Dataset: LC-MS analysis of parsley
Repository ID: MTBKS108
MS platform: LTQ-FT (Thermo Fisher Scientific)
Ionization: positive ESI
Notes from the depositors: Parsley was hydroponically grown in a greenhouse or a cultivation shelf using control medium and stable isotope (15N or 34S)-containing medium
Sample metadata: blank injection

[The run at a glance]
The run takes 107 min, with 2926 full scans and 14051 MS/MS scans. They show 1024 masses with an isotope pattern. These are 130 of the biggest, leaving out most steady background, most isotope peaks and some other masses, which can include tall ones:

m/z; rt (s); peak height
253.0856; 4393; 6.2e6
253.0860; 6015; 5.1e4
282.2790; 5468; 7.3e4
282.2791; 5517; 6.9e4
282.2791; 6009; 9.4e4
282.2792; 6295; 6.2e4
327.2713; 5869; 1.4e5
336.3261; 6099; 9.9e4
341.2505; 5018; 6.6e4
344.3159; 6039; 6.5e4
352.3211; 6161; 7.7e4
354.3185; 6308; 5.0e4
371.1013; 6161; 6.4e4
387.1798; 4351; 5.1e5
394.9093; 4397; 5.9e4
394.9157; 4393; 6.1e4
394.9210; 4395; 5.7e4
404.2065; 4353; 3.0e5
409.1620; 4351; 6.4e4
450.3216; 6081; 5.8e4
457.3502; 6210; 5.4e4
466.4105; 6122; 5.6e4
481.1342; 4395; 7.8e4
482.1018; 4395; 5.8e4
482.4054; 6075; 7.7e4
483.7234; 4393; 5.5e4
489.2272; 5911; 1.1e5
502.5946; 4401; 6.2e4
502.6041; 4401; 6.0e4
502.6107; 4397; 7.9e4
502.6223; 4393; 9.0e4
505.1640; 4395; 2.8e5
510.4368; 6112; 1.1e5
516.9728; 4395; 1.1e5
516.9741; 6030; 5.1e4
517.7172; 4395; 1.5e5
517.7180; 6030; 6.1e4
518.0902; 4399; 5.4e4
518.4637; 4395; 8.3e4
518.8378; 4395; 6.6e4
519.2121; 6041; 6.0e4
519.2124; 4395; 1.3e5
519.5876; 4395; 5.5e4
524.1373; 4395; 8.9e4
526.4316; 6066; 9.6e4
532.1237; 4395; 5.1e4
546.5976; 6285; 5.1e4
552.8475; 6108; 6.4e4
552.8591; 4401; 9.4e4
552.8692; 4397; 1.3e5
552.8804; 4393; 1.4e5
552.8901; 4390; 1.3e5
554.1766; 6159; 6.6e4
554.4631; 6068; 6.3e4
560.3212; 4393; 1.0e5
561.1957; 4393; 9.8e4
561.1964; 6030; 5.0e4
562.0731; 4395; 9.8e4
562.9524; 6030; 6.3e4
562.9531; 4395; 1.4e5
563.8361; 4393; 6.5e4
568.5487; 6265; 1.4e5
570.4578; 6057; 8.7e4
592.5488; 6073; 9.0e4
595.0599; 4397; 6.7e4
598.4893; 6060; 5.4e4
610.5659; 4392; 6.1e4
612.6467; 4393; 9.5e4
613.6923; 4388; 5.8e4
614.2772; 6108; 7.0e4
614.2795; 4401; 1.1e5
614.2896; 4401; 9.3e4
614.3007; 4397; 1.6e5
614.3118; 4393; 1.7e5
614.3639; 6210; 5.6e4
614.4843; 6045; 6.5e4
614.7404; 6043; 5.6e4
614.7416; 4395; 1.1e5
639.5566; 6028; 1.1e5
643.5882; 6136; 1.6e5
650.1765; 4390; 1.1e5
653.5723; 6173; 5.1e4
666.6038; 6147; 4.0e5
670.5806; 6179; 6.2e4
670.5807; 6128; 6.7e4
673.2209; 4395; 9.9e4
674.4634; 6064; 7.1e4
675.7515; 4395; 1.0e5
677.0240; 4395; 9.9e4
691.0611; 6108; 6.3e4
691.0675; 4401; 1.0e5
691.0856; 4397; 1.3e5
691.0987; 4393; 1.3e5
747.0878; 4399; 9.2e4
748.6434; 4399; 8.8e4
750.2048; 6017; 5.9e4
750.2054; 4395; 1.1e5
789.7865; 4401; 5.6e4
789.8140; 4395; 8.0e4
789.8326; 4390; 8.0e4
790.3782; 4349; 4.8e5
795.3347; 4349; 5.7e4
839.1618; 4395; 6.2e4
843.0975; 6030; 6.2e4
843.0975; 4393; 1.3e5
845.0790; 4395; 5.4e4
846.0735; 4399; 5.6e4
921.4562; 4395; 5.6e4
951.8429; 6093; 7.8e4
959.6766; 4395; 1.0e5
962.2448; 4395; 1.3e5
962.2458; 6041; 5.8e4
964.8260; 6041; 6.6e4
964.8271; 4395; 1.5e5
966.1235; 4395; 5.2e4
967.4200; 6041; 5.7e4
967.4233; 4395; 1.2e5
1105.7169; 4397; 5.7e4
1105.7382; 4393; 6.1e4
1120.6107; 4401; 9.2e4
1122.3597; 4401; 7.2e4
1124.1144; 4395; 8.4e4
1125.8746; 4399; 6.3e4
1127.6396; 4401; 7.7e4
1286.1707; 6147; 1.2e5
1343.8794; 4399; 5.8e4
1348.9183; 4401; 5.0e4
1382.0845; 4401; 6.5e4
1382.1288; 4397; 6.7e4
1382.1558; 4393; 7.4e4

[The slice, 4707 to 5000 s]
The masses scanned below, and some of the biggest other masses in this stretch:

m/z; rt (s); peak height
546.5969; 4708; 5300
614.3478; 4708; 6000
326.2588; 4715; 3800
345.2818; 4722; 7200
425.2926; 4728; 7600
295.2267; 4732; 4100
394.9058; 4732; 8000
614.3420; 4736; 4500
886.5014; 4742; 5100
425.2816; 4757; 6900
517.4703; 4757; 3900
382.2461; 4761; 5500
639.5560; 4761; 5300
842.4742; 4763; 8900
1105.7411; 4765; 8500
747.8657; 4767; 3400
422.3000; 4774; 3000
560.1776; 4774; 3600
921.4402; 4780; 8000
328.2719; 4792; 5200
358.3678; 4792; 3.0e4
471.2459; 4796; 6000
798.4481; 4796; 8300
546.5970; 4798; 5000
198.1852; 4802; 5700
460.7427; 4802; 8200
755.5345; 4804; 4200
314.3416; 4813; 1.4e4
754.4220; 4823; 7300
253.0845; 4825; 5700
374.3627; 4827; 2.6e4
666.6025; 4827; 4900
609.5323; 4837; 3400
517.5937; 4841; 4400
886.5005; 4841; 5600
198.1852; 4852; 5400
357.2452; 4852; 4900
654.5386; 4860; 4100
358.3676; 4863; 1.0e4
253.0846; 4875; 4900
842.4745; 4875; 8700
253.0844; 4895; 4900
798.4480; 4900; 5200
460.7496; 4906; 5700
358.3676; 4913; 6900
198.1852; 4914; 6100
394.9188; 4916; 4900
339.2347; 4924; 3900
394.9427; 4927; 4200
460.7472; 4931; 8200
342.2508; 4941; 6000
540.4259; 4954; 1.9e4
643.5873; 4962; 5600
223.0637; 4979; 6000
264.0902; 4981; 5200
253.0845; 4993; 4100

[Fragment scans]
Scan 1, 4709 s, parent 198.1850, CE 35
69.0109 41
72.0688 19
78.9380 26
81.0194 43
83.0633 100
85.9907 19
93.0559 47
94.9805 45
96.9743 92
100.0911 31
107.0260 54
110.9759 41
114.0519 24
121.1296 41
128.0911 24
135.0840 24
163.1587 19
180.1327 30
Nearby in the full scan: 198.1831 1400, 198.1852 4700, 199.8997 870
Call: Tentative composition C12H24NO+. Much of the strong signal is not assigned to this ion.

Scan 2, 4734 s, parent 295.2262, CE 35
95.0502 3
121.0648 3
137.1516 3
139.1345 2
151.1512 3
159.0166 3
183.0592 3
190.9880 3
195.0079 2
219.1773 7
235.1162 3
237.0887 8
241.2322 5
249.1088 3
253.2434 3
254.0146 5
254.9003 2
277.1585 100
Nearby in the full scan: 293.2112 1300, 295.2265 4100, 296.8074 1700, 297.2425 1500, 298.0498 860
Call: Tentative composition C18H31O3+. A better scan would help confirm this. Much of the strong signal is not assigned to this ion.

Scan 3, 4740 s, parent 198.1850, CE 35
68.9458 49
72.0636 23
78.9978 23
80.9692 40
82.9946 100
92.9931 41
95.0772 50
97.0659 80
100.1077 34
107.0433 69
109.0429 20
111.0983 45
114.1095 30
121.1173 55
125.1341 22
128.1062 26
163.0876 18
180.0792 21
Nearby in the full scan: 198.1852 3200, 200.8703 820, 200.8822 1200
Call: Tentative composition C12H24NO+. Much of the strong signal is not assigned to this ion.

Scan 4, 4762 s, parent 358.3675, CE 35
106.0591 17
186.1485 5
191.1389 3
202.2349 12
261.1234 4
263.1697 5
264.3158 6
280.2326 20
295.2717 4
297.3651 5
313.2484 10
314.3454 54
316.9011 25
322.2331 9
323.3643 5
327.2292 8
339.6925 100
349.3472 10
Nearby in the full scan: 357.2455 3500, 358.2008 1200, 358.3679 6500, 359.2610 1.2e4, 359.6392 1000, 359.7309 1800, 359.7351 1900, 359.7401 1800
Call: Composition C22H48NO2+; not identified further. A better scan would help confirm this. Much of the strong signal is not assigned to this ion.

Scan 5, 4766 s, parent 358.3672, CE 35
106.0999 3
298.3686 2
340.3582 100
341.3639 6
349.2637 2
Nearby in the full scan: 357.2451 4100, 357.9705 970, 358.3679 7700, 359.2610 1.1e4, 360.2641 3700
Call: Composition C22H48NO2+; not identified further.
Annotated peaks:
  m/z 340.3582 C22H46NO+ (loss of H2O)

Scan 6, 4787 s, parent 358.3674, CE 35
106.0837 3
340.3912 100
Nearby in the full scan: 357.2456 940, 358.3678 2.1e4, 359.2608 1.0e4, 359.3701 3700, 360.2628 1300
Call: Tentative composition C22H48NO2+. Much of the strong signal is not assigned to this ion.

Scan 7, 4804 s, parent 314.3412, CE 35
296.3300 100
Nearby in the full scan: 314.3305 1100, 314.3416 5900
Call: Composition C20H44NO+; not identified further.
Annotated peaks:
  m/z 296.3300 C20H42N+ (loss of H2O)
Ranked candidates for C20H43NO [M+H]+:
  0.10 Paecilaminol, CCC(C)CC(C)CCCCCCCCCCC(O)C(C)N
  0.90 not listed

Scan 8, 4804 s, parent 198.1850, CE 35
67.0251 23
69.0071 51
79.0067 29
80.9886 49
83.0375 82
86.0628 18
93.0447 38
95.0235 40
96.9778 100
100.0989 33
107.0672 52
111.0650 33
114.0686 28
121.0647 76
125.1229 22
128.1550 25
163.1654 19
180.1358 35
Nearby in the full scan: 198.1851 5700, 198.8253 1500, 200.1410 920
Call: Tentative composition C12H24NO+. Much of the strong signal is not assigned to this ion.

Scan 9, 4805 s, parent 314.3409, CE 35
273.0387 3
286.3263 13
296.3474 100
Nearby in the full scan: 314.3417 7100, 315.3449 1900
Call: Composition C20H44NO+; not identified further. A better scan would help confirm this. Much of the strong signal is not assigned to this ion.

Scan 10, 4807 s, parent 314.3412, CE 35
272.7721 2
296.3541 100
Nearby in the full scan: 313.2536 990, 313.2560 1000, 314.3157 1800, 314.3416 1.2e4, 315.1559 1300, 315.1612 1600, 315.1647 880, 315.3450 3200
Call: Composition C20H44NO+; not identified further. A better scan would help confirm this. Much of the strong signal is not assigned to this ion.

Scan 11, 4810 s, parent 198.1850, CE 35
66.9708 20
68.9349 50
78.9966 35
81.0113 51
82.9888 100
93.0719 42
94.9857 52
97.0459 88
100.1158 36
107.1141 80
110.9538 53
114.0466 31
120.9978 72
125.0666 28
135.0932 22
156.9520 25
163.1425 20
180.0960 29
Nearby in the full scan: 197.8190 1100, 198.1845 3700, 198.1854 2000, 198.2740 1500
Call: Tentative composition C12H24NO+. Much of the strong signal is not assigned to this ion. The spectrum may be mixed.

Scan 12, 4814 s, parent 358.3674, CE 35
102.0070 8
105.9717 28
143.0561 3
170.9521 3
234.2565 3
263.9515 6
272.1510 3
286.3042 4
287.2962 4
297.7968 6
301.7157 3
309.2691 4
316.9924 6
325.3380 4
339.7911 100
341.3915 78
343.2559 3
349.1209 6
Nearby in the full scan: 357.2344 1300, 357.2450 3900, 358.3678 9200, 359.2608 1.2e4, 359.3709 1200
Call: Tentative composition C22H48NO2+. Much of the strong signal is not assigned to this ion.

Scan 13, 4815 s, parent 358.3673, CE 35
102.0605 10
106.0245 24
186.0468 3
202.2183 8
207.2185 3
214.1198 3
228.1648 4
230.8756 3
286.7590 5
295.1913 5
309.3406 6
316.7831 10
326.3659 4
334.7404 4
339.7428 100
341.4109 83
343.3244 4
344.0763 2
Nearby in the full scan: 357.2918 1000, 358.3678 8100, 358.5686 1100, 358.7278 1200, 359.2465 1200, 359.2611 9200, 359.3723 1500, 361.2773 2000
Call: Tentative composition C22H48NO2+. Much of the strong signal is not assigned to this ion.

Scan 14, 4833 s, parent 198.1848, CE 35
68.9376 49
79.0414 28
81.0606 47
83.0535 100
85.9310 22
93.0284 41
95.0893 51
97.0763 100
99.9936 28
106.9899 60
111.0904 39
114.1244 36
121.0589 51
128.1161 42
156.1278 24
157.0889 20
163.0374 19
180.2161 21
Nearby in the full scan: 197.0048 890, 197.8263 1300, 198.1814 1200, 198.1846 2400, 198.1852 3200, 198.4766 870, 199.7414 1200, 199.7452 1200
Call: Tentative composition C12H24NO+. Much of the strong signal is not assigned to this ion. The spectrum may be mixed.

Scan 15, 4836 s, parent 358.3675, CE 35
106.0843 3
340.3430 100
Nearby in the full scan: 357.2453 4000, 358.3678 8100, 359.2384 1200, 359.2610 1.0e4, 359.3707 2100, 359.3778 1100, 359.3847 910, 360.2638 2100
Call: Tentative composition C22H48NO2+. Much of the strong signal is not assigned to this ion.

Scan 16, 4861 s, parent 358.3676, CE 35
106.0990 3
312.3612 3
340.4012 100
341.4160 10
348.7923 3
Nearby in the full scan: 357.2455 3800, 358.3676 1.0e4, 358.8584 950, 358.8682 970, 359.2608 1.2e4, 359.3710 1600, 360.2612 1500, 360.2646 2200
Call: Tentative composition C22H48NO2+. Much of the strong signal is not assigned to this ion.

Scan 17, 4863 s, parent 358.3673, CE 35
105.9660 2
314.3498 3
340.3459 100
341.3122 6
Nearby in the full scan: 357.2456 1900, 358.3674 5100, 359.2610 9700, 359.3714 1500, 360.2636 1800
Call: Tentative composition C22H48NO2+. Much of the strong signal is not assigned to this ion.

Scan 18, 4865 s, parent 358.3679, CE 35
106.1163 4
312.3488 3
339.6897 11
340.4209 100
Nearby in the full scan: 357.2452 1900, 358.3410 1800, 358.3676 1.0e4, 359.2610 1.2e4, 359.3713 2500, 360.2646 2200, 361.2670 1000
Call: Tentative composition C22H48NO2+. Much of the strong signal is not assigned to this ion.

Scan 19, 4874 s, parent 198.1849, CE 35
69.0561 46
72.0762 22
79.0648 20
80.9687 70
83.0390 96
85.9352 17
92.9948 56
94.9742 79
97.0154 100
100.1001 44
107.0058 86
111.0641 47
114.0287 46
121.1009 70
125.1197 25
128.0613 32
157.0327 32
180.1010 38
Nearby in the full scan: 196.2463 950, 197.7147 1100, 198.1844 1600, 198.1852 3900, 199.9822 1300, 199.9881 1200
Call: Tentative composition C12H24NO+. Much of the strong signal is not assigned to this ion.

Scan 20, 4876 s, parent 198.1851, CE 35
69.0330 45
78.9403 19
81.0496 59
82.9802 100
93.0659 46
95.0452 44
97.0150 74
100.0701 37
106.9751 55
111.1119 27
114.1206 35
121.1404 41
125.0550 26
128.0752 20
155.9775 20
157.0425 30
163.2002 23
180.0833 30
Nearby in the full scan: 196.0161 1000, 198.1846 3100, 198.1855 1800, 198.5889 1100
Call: Tentative composition C12H24NO+. Much of the strong signal is not assigned to this ion.

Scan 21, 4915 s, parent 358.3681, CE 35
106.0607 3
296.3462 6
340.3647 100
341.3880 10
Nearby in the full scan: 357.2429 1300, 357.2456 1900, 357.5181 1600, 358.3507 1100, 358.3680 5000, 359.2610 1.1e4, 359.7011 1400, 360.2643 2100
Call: Tentative composition C22H48NO2+. Much of the strong signal is not assigned to this ion.

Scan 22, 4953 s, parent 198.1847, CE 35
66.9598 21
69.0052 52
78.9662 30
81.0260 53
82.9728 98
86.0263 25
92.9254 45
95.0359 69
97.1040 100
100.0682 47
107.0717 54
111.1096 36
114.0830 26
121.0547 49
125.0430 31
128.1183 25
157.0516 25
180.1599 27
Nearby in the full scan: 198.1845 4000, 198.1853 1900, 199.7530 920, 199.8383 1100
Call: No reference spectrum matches. No confident formula. Small ions: 128.1183 C6H14N3+.

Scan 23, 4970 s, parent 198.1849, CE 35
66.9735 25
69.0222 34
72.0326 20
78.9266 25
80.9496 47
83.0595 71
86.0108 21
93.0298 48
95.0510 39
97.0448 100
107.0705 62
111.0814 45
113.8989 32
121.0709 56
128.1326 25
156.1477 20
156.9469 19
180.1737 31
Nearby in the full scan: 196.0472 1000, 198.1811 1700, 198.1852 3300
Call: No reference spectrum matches. No confident formula. Mass differences fit H2O to 180.1737.

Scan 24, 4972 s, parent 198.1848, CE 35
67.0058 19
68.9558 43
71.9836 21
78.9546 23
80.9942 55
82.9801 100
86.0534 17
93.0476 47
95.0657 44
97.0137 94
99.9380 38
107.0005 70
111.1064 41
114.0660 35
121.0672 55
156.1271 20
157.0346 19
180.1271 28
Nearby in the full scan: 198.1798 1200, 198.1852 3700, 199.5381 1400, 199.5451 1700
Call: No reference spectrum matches. No confident formula.

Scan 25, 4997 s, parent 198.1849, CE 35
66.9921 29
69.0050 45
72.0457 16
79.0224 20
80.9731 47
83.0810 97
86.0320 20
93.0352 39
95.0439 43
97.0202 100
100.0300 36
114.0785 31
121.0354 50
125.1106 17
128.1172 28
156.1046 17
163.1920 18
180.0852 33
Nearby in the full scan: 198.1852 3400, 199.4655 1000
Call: Tentative composition C12H24NO+. Much of the strong signal is not assigned to this ion.

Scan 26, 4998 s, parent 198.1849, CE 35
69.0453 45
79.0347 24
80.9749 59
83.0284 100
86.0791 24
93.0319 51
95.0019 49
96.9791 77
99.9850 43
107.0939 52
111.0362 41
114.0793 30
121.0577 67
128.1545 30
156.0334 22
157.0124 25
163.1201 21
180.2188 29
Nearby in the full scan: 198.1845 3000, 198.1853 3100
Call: Tentative composition C12H24NO+. Much of the strong signal is not assigned to this ion.

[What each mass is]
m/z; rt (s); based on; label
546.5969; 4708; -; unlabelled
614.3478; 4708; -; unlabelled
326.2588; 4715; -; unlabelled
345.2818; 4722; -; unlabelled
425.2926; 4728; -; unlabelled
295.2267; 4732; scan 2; tentatively C18H31O3+ (the spectrum may be mixed)
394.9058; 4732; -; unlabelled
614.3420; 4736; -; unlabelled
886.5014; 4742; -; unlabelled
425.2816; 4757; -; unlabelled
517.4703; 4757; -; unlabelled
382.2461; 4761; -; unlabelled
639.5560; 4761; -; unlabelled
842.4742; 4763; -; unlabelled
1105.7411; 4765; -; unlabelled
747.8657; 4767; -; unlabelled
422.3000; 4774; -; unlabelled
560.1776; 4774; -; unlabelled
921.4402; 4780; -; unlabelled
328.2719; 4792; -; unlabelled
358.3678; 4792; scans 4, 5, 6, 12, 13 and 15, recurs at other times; probably C22H48NO2+ (the spectrum may be mixed) (perhaps background, or a peak's tail)
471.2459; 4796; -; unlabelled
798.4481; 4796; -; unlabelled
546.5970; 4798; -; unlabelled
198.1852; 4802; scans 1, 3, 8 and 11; tentatively C12H24NO+ (the spectrum may be mixed)
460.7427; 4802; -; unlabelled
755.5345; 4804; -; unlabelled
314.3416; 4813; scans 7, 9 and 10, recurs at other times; C20H44NO+ (perhaps background, or a peak's tail)
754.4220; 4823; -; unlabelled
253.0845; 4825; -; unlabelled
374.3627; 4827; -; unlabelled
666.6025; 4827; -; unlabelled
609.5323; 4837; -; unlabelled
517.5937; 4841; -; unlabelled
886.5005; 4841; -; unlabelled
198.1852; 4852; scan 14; tentatively C12H24NO+ (the spectrum may be mixed)
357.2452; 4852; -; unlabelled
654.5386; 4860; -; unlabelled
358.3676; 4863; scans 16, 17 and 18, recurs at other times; tentatively C22H48NO2+ (the spectrum may be mixed) (perhaps background, or a peak's tail)
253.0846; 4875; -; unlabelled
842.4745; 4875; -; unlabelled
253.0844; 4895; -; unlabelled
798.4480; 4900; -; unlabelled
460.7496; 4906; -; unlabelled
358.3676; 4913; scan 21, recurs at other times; tentatively C22H48NO2+ (the spectrum may be mixed) (perhaps background, or a peak's tail)
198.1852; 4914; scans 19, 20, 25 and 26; tentatively C12H24NO+ (the spectrum may be mixed)
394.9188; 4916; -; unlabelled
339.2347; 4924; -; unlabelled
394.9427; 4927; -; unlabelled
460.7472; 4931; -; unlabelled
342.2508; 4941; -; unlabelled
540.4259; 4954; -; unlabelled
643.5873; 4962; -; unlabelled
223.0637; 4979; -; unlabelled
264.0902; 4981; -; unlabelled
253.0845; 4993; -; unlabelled